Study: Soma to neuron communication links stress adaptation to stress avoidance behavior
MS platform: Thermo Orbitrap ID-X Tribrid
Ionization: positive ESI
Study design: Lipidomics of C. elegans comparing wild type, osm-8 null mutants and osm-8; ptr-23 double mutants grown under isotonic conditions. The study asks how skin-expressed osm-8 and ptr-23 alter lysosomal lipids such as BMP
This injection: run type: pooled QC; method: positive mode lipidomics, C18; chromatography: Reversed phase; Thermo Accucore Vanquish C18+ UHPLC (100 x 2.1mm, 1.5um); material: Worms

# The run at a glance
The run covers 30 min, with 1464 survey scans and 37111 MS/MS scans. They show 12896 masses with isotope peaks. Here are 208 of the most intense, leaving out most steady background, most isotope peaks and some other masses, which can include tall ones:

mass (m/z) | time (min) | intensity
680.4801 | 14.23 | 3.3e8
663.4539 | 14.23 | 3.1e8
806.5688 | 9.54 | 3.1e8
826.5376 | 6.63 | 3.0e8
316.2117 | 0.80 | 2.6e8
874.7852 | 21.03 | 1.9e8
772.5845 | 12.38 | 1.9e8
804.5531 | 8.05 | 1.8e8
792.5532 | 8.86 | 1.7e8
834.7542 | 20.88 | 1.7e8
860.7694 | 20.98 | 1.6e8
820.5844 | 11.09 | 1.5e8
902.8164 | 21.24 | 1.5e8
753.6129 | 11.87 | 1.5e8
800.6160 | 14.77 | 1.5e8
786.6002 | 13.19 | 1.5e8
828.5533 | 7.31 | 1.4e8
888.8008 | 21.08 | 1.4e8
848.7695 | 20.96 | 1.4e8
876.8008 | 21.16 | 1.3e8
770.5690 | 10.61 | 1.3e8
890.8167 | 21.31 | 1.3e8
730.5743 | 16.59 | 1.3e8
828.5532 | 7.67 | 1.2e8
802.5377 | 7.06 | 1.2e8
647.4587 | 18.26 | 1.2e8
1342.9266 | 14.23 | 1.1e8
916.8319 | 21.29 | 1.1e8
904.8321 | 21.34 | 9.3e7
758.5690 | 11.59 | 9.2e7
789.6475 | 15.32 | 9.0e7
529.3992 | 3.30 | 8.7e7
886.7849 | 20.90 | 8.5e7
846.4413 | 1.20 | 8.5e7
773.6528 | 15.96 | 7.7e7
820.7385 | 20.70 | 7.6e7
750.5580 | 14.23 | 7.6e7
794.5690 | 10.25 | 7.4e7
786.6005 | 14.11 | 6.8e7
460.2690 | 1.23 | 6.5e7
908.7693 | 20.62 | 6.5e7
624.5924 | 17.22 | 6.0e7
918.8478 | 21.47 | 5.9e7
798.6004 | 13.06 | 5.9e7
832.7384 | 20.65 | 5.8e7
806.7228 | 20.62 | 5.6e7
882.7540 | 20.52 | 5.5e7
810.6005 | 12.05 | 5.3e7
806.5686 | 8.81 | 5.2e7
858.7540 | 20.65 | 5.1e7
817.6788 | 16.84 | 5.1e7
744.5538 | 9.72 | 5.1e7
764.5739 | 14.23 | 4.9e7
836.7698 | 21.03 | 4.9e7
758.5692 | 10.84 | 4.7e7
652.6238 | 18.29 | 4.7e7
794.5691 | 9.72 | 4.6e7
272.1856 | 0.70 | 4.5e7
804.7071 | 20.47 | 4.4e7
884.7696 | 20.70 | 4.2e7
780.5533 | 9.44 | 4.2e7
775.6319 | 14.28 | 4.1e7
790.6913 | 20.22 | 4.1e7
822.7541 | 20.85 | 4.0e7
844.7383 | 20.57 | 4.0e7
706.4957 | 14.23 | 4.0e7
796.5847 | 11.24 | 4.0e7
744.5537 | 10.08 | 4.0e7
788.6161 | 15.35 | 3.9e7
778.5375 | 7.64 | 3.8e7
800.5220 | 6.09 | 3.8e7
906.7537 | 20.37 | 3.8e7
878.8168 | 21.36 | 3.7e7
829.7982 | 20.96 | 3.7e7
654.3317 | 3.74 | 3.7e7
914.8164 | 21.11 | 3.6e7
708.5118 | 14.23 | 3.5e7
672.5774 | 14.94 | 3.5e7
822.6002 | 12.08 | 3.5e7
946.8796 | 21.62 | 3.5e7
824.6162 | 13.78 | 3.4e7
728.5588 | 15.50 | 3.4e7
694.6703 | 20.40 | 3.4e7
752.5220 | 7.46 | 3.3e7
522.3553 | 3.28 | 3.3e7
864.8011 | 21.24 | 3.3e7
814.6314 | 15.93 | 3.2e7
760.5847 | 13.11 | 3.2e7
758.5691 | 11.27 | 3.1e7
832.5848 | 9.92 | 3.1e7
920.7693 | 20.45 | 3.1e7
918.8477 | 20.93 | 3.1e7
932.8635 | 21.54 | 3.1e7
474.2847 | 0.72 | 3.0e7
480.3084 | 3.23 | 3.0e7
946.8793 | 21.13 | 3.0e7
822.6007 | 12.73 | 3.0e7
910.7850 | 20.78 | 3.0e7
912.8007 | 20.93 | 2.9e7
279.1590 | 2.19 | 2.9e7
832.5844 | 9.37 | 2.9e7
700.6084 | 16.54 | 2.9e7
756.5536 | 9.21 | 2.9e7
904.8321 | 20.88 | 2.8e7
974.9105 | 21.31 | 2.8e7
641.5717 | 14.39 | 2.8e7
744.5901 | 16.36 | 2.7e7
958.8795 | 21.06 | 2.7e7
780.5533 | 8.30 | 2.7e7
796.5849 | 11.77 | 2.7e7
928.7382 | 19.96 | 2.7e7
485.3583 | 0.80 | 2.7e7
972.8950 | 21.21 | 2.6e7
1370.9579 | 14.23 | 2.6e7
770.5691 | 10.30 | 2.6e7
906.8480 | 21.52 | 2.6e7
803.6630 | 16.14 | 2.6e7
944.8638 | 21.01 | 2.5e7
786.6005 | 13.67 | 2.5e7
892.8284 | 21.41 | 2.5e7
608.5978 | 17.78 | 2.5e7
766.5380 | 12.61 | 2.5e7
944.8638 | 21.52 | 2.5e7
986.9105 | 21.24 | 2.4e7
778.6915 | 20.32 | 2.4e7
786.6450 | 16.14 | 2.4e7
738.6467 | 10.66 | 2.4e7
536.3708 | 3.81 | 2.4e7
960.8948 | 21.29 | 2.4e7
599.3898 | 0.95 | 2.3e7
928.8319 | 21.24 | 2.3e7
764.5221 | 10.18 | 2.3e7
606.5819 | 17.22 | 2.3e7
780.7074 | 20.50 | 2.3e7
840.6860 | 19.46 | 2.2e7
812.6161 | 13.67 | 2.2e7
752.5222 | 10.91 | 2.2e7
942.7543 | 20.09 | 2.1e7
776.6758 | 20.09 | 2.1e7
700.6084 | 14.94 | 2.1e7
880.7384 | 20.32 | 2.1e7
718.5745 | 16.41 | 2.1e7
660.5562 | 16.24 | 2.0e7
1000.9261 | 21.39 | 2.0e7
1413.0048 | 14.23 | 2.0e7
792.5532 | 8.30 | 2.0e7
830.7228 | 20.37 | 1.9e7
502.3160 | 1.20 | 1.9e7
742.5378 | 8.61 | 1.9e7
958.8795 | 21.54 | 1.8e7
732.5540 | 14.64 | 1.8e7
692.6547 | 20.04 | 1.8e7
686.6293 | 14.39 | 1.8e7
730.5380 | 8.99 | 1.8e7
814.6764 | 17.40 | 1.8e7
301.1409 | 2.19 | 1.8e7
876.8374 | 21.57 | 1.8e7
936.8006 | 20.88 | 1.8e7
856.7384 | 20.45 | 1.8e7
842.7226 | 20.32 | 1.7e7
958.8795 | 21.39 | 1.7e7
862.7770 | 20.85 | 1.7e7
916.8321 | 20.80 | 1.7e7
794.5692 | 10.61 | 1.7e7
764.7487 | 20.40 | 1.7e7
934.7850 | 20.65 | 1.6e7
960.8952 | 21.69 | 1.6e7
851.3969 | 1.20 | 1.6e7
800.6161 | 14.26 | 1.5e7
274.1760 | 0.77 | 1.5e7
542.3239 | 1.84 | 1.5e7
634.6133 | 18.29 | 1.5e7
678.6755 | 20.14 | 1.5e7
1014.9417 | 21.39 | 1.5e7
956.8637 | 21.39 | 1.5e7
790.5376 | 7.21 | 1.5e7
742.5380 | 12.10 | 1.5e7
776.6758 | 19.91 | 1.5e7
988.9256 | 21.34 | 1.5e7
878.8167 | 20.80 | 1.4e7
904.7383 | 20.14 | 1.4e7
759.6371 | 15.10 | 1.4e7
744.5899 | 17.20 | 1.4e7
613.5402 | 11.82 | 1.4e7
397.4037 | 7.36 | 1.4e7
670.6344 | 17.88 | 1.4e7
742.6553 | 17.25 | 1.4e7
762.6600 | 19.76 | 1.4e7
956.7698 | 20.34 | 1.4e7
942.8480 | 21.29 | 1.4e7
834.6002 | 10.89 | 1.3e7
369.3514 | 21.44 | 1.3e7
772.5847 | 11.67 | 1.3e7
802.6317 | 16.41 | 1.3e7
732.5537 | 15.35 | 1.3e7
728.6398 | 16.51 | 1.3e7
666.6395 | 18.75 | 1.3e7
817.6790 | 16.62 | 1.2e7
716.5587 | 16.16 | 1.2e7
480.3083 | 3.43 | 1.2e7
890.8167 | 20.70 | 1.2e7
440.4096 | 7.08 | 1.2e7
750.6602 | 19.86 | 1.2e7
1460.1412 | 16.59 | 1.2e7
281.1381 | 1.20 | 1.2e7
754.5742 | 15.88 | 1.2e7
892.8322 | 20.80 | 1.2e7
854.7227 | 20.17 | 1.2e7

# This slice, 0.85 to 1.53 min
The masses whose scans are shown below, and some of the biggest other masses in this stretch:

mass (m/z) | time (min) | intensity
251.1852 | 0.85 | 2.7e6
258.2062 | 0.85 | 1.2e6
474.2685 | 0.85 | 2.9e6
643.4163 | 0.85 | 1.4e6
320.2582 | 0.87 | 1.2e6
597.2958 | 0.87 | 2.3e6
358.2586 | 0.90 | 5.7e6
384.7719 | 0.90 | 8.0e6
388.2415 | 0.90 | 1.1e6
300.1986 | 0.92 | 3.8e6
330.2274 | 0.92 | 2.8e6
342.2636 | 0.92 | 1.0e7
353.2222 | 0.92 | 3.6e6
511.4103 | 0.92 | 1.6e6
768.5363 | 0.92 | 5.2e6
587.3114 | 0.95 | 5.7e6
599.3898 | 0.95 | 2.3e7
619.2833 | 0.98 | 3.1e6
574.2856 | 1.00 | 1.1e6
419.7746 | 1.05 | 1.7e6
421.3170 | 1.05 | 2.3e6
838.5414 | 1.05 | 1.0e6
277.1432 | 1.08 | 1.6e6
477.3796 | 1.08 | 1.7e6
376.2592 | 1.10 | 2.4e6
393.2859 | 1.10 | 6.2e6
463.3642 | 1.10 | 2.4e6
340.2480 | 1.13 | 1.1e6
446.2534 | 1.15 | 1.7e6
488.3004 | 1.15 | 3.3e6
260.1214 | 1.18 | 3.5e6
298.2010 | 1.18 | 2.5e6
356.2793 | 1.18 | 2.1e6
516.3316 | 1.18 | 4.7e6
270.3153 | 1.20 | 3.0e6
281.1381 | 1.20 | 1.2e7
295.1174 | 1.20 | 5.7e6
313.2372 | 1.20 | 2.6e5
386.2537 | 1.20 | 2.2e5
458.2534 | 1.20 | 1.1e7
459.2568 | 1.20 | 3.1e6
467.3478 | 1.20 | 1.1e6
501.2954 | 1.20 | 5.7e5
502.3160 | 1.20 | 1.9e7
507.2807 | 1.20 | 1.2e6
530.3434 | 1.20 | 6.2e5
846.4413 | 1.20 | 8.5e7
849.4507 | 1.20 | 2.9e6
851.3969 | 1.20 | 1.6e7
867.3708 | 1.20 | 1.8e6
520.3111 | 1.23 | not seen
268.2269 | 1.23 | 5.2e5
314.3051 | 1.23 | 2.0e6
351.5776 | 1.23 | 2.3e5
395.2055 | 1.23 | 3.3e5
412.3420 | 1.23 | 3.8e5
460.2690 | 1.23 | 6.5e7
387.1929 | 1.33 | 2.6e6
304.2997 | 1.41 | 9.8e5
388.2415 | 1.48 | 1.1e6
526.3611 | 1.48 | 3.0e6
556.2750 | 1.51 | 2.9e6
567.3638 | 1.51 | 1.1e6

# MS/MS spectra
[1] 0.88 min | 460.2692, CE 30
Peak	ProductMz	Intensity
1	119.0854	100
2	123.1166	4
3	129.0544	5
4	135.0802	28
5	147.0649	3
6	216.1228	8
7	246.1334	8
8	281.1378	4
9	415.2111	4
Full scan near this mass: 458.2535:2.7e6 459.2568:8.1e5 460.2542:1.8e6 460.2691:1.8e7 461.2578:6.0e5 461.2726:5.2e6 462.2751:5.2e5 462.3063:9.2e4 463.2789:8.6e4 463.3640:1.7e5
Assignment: Formula only (level 4): ion C26H38NO6+; adduct uncertain.
Fragment ions: m/z 119.0854 C9H11+ | m/z 129.0544 C6H9O3+ | m/z 135.0802 C9H11O+ | m/z 216.1228 C10H18NO4+ | m/z 246.1334 C11H20NO5+ | m/z 281.1378 C15H21O5+

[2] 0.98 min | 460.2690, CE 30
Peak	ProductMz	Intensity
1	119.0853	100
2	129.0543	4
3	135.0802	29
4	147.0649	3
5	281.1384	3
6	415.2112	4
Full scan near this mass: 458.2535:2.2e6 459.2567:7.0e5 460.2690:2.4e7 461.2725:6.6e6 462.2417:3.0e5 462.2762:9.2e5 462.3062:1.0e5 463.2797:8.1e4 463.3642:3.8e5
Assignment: Precursor ion composition C26H38NO6+; no structure assigned.
Fragment ions: m/z 119.0853 C9H11+ | m/z 129.0543 C6H9O3+ | m/z 135.0802 C9H11O+

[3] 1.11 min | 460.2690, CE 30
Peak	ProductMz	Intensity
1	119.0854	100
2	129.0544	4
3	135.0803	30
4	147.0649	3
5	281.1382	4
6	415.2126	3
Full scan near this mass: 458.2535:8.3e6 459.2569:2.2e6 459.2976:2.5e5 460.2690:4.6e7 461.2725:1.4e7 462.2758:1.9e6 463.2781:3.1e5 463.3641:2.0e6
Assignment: Level 4: C26H38NO6+.
Fragment ions: m/z 119.0854 C9H11+ | m/z 135.0803 C9H11O+

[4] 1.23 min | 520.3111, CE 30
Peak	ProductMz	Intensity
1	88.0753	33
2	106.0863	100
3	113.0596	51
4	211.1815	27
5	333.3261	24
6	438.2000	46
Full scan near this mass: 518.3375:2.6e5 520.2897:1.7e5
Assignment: Fragments with one fitting formula: 113.0596 C6H9O2+, 106.0863 C4H12NO2+, 88.0753 C4H10NO+.

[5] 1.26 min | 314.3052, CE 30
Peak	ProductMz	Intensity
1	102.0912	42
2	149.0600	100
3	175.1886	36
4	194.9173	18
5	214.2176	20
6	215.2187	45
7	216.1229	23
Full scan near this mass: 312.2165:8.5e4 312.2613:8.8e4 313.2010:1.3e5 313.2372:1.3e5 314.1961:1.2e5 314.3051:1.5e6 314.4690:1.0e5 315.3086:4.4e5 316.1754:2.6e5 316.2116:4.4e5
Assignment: Tentative composition C19H40NO2+. A better scan would help confirm this.

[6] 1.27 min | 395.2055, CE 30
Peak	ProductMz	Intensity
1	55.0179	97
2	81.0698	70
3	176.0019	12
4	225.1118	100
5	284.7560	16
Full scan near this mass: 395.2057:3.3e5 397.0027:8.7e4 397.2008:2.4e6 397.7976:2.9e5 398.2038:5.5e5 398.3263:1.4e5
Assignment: Tentative composition C21H31O7+. Estimated probability 0.85.
Fragment ions: m/z 55.0179 C3H3O+ | m/z 81.0698 C6H9+ | m/z 225.1118 C12H17O4+

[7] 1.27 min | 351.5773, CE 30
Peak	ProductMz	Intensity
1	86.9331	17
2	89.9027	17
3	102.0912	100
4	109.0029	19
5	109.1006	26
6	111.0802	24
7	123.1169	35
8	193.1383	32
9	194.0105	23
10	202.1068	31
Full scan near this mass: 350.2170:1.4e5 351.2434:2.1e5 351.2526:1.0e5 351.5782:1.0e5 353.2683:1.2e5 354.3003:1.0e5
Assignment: Fragments with one fitting formula: 123.1169 C9H15+, 111.0802 C7H11O+, 109.1006 C8H13+, 102.0912 C5H12NO+. The spectrum may be mixed.

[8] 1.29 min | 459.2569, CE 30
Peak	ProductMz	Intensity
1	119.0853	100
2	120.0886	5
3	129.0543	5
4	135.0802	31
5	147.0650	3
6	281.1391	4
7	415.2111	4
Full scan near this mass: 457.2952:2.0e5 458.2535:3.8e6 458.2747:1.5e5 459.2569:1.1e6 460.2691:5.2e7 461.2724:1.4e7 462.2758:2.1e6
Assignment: Fragments with one fitting formula: 135.0802 C9H11O+, 119.0853 C9H11+.

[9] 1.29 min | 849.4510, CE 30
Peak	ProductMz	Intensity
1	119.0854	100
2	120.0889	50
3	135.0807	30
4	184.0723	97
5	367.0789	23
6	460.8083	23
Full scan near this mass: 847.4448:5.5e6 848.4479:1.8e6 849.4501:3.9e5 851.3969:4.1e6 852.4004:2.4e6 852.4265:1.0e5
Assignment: Fragments with one fitting formula: 135.0807 C9H11O+, 119.0854 C9H11+.

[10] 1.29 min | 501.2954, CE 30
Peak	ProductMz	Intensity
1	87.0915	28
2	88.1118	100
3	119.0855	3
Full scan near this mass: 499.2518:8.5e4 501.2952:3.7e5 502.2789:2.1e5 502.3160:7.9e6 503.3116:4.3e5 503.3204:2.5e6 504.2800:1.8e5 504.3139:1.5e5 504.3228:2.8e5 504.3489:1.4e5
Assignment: Ranked ion formulas (unconfirmed): C28H41N2O6+, score 0.65. If C28H41N2O6+: fragments: 88.1118 C5H14N+, 87.0915 C4H11N2+.

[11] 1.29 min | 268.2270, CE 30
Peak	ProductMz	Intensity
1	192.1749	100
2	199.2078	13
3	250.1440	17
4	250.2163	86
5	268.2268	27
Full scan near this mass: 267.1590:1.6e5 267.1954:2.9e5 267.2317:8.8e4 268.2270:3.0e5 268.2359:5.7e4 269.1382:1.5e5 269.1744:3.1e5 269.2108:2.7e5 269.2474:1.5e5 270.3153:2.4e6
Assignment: The ion is C16H30NO2+. Estimated probability 1.00.
Fragment ions: m/z 192.1749 C13H22N+ loss of C3H8O2 | m/z 250.2163 C16H28NO+ loss of H2O | m/z 268.2268 C16H30NO2+ (precursor)

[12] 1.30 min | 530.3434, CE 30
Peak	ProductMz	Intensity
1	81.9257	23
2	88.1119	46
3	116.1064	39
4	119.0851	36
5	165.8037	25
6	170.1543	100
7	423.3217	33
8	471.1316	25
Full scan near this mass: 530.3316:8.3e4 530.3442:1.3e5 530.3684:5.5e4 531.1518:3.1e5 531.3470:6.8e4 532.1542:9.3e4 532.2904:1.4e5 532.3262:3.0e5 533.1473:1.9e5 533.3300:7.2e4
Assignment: Fragments with one fitting formula: 119.0851 C9H11+, 116.1064 C6H14NO+, 88.1119 C5H14N+. The spectrum may be mixed.

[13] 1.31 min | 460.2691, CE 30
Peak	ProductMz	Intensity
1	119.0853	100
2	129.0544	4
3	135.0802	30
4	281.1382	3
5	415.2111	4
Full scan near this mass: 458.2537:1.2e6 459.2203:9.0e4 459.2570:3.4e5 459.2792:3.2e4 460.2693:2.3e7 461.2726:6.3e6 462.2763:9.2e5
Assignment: Level 4: C26H38NO6+.
Fragment ions: m/z 119.0853 C9H11+ | m/z 129.0544 C6H9O3+ | m/z 135.0802 C9H11O+ | m/z 415.2111 C24H31O6+ loss of C2H7N

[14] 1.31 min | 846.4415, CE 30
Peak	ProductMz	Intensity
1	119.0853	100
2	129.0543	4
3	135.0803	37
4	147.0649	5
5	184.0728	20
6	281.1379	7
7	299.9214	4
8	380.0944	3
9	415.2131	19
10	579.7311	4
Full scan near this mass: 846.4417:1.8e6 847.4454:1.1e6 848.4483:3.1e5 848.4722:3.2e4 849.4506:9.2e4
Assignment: Tentative composition C48H64NO12+. This ion alone may not settle the call. Estimated probability 0.71.
Fragment ions: m/z 119.0853 C9H11+ | m/z 135.0803 C9H11O+ | m/z 147.0649 C6H11O4+ | m/z 281.1379 C15H21O5+ | m/z 415.2131 C27H29NO3+•

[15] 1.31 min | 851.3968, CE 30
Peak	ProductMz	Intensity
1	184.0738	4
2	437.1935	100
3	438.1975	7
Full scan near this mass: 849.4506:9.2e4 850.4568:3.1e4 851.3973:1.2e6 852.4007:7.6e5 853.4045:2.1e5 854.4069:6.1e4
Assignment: Appears at about the same time as scan 14, and the two masses fit one molecule, C48H60O12, as [M+NH4]+ there and [M+Na]+ here. That would make the ion C48H60NaO12+.
Fragment ions: m/z 437.1935 C24H30NaO6+

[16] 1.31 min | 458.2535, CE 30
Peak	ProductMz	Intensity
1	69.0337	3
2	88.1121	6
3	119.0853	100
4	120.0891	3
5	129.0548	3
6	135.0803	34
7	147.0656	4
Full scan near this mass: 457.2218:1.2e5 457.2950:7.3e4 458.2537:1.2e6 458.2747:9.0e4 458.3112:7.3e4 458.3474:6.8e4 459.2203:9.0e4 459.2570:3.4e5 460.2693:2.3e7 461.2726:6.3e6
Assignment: Fragments with one fitting formula: 135.0803 C9H11O+, 119.0853 C9H11+, 88.1121 C5H14N+.

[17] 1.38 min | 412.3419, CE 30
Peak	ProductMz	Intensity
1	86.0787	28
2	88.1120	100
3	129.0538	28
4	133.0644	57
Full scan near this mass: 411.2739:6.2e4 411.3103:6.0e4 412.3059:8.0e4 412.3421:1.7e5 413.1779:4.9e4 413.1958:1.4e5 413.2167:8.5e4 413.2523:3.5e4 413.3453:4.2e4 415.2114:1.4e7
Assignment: Tentative composition C24H46NO4+. Estimated probability 0.83. The spectrum may be mixed.
Fragment ions: m/z 88.1120 C5H14N+ | m/z 129.0538 C6H9O3+ | m/z 133.0644 C9H9O+

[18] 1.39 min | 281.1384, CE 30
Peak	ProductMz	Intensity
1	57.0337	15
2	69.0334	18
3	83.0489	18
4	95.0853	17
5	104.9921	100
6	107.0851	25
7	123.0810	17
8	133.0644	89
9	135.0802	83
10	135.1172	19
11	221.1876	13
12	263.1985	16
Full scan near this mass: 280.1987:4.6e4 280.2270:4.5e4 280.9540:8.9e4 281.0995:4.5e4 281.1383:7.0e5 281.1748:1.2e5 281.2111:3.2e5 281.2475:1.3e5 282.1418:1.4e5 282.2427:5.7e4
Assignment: Tentative composition C15H21O5+. Estimated probability 0.81. The spectrum may be mixed.
Structure candidates for C15H20O5 [M+H]+, most likely first: Phaseic acid, CC(C=CC1(O)C2(C)COC1(C)CC(=O)C2)=CC(=O)O 0.20 | none of these 0.80
Fragment ions: m/z 57.0337 C3H5O+ | m/z 69.0334 C4H5O+ | m/z 83.0489 C5H7O+ | m/z 95.0853 C7H11+ | m/z 107.0851 C8H11+ | m/z 123.0810 C8H11O+ | m/z 133.0644 C9H9O+ | m/z 135.0802 C9H11O+ | m/z 135.1172 C10H15+

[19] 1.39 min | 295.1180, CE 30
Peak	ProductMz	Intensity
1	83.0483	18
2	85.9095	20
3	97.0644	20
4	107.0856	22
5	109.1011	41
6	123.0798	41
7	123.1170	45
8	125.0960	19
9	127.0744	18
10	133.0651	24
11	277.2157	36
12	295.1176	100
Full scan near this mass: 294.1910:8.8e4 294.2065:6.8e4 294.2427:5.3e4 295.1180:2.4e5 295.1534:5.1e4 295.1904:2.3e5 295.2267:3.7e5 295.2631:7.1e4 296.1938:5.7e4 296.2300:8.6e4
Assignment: The ion is C15H19O6+. A better scan would help confirm this. Estimated probability 0.93. The spectrum may be mixed.
Fragment ions: m/z 83.0483 C5H7O+ | m/z 97.0644 C6H9O+ | m/z 107.0856 C8H11+ | m/z 109.1011 C8H13+ | m/z 123.0798 C8H11O+ | m/z 123.1170 C9H15+ | m/z 125.0960 C8H13O+ | m/z 127.0744 C7H11O2+ | m/z 133.0651 C9H9O+ | m/z 295.1176 C15H19O6+ (precursor)

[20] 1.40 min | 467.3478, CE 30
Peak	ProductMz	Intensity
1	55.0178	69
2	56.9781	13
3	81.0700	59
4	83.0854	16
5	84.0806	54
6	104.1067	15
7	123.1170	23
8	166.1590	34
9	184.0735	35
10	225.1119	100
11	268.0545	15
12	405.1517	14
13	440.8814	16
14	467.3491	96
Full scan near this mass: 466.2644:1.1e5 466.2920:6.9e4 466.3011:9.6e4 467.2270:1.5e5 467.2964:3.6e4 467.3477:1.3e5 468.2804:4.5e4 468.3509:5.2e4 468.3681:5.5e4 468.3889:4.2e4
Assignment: Ranked ion formulas (unconfirmed): C26H47N2O5+, score 0.94. If C26H47N2O5+: fragments: 225.1119 C12H17O4+, 166.1590 C11H20N+, 123.1170 C9H15+, 104.1067 C5H14NO+, 84.0806 C5H10N+, 83.0854 C6H11+, 81.0700 C6H9+, 55.0178 C3H3O+. The spectrum may be mixed.

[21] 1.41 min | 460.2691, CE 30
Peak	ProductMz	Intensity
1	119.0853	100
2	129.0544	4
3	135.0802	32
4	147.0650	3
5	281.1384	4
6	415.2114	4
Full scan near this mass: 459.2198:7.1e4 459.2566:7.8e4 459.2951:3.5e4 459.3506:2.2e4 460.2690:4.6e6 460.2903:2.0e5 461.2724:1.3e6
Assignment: Precursor ion composition C26H38NO6+; no structure assigned.
Fragment ions: m/z 119.0853 C9H11+ | m/z 129.0544 C6H9O3+ | m/z 135.0802 C9H11O+ | m/z 281.1384 C15H21O5+

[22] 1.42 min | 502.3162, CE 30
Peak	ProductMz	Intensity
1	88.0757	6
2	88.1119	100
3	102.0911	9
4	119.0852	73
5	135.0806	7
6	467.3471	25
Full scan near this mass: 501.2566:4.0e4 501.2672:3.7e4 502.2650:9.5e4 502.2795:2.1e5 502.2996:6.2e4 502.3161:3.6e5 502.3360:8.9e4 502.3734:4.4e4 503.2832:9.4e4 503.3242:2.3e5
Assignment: Ranked ion formulas (unconfirmed): C29H44NO6+, score 0.86. If C29H44NO6+: assigned product ions: 135.0806 C9H11O+, 119.0852 C9H11+. The spectrum may be mixed.

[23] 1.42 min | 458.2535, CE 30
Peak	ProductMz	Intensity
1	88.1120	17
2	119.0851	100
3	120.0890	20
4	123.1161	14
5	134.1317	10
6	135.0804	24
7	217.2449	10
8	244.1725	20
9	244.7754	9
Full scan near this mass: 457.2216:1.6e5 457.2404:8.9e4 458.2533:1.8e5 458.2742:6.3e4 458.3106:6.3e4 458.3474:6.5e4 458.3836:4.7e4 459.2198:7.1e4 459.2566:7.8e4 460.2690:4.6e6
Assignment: Ranked ion formulas (unconfirmed): C26H36NO6+, score 0.39. Fragments with one fitting formula: 135.0804 C9H11O+, 119.0851 C9H11+, 88.1120 C5H14N+. The spectrum may be mixed.

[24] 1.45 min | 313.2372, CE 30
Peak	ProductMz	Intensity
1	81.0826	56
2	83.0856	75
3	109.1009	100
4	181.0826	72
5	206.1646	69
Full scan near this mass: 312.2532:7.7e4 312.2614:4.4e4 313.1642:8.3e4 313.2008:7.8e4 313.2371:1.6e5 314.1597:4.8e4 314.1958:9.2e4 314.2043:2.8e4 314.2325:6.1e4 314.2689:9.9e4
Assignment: Tentative composition C18H33O4+. The spectrum may be mixed.

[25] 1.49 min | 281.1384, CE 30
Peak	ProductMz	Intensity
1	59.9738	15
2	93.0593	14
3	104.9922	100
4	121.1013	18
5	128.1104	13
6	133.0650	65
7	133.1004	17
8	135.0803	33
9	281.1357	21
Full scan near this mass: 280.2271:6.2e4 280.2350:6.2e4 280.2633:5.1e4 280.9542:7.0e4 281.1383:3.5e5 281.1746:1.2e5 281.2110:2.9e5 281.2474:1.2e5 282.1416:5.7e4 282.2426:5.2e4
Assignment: Tentative composition C15H21O5+. The spectrum may be mixed.

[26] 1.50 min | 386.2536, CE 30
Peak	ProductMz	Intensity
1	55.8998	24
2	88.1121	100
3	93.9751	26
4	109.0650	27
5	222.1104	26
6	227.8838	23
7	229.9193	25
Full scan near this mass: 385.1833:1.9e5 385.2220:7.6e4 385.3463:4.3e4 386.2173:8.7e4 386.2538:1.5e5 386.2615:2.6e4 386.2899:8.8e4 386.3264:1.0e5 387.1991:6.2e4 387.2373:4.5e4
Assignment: Tentative composition C20H36NO6+. Estimated probability 0.58. The spectrum may be mixed.
Fragment ions: m/z 88.1121 C5H14N+ | m/z 109.0650 C7H9O+

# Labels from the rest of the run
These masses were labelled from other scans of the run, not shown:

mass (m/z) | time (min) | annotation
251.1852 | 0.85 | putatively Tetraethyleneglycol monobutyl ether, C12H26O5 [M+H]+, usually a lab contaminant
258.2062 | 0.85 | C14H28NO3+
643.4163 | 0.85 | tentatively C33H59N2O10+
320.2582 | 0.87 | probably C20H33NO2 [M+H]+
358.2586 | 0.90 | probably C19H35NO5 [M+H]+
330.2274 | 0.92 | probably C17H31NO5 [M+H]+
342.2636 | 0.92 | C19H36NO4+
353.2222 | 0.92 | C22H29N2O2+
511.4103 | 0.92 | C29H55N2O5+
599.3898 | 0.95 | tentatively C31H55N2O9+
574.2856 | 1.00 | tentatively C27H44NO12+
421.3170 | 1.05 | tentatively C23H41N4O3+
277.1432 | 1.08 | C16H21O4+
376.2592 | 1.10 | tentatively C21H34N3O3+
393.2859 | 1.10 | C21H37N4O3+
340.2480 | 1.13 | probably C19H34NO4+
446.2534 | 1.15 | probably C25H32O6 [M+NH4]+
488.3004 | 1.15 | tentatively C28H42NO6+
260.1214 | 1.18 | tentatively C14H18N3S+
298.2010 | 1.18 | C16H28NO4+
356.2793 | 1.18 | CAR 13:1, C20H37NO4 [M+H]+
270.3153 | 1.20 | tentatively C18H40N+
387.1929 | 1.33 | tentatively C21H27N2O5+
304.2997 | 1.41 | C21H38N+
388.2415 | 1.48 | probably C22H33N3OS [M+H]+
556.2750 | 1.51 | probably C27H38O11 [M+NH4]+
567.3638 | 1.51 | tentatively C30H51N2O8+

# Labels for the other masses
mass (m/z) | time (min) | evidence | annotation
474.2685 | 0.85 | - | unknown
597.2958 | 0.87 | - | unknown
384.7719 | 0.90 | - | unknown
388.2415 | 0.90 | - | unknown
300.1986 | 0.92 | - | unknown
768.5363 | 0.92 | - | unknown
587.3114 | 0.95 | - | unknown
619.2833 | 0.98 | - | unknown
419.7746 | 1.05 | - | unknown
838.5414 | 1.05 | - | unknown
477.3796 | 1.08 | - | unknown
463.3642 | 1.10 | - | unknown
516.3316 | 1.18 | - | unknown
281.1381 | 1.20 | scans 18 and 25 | tentatively C15H21O5+ (the spectrum may be mixed)
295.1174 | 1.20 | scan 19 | probably C15H19O6+ (the spectrum may be mixed)
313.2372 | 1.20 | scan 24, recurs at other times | tentatively C18H33O4+ (the spectrum may be mixed) (perhaps background, or a peak's tail)
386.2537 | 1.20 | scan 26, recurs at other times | tentatively C20H36NO6+ (the spectrum may be mixed) (perhaps background, or a peak's tail)
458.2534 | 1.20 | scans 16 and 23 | unknown
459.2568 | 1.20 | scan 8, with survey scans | probably an isotope peak of 458.2534
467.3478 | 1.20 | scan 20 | unknown
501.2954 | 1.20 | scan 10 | unknown
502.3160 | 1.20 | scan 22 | unknown
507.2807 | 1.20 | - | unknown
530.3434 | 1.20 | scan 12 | unknown
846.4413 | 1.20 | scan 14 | tentatively C48H64NO12+, which with 851.3969 and 867.3708 fits [M+NH4]+ of C48H60O12
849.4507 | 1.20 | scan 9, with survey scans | probably an isotope peak of 846.4413
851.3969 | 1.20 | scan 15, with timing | probably [M+Na]+ of the molecule that gives 846.4413 (tentatively C48H60O12)
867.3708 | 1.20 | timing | probably [M+K]+ of the molecule that gives 846.4413 (tentatively C48H60O12)
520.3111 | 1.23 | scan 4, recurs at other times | unknown (perhaps background, or a peak's tail)
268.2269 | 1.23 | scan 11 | C16H30NO2+
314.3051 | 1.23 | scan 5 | tentatively C19H40NO2+
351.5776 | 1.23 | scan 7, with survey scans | probably an isotope peak of 351.2432
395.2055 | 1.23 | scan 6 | tentatively C21H31O7+
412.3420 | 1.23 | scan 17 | tentatively C24H46NO4+ (the spectrum may be mixed)
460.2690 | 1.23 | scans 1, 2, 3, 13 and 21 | C26H38NO6+
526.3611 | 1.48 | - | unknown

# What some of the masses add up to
- At 1.20 min, 3 masses probably come from one molecule, C48H60O12: 846.4413 [M+NH4]+, 851.3969 [M+Na]+ and 867.3708 [M+K]+.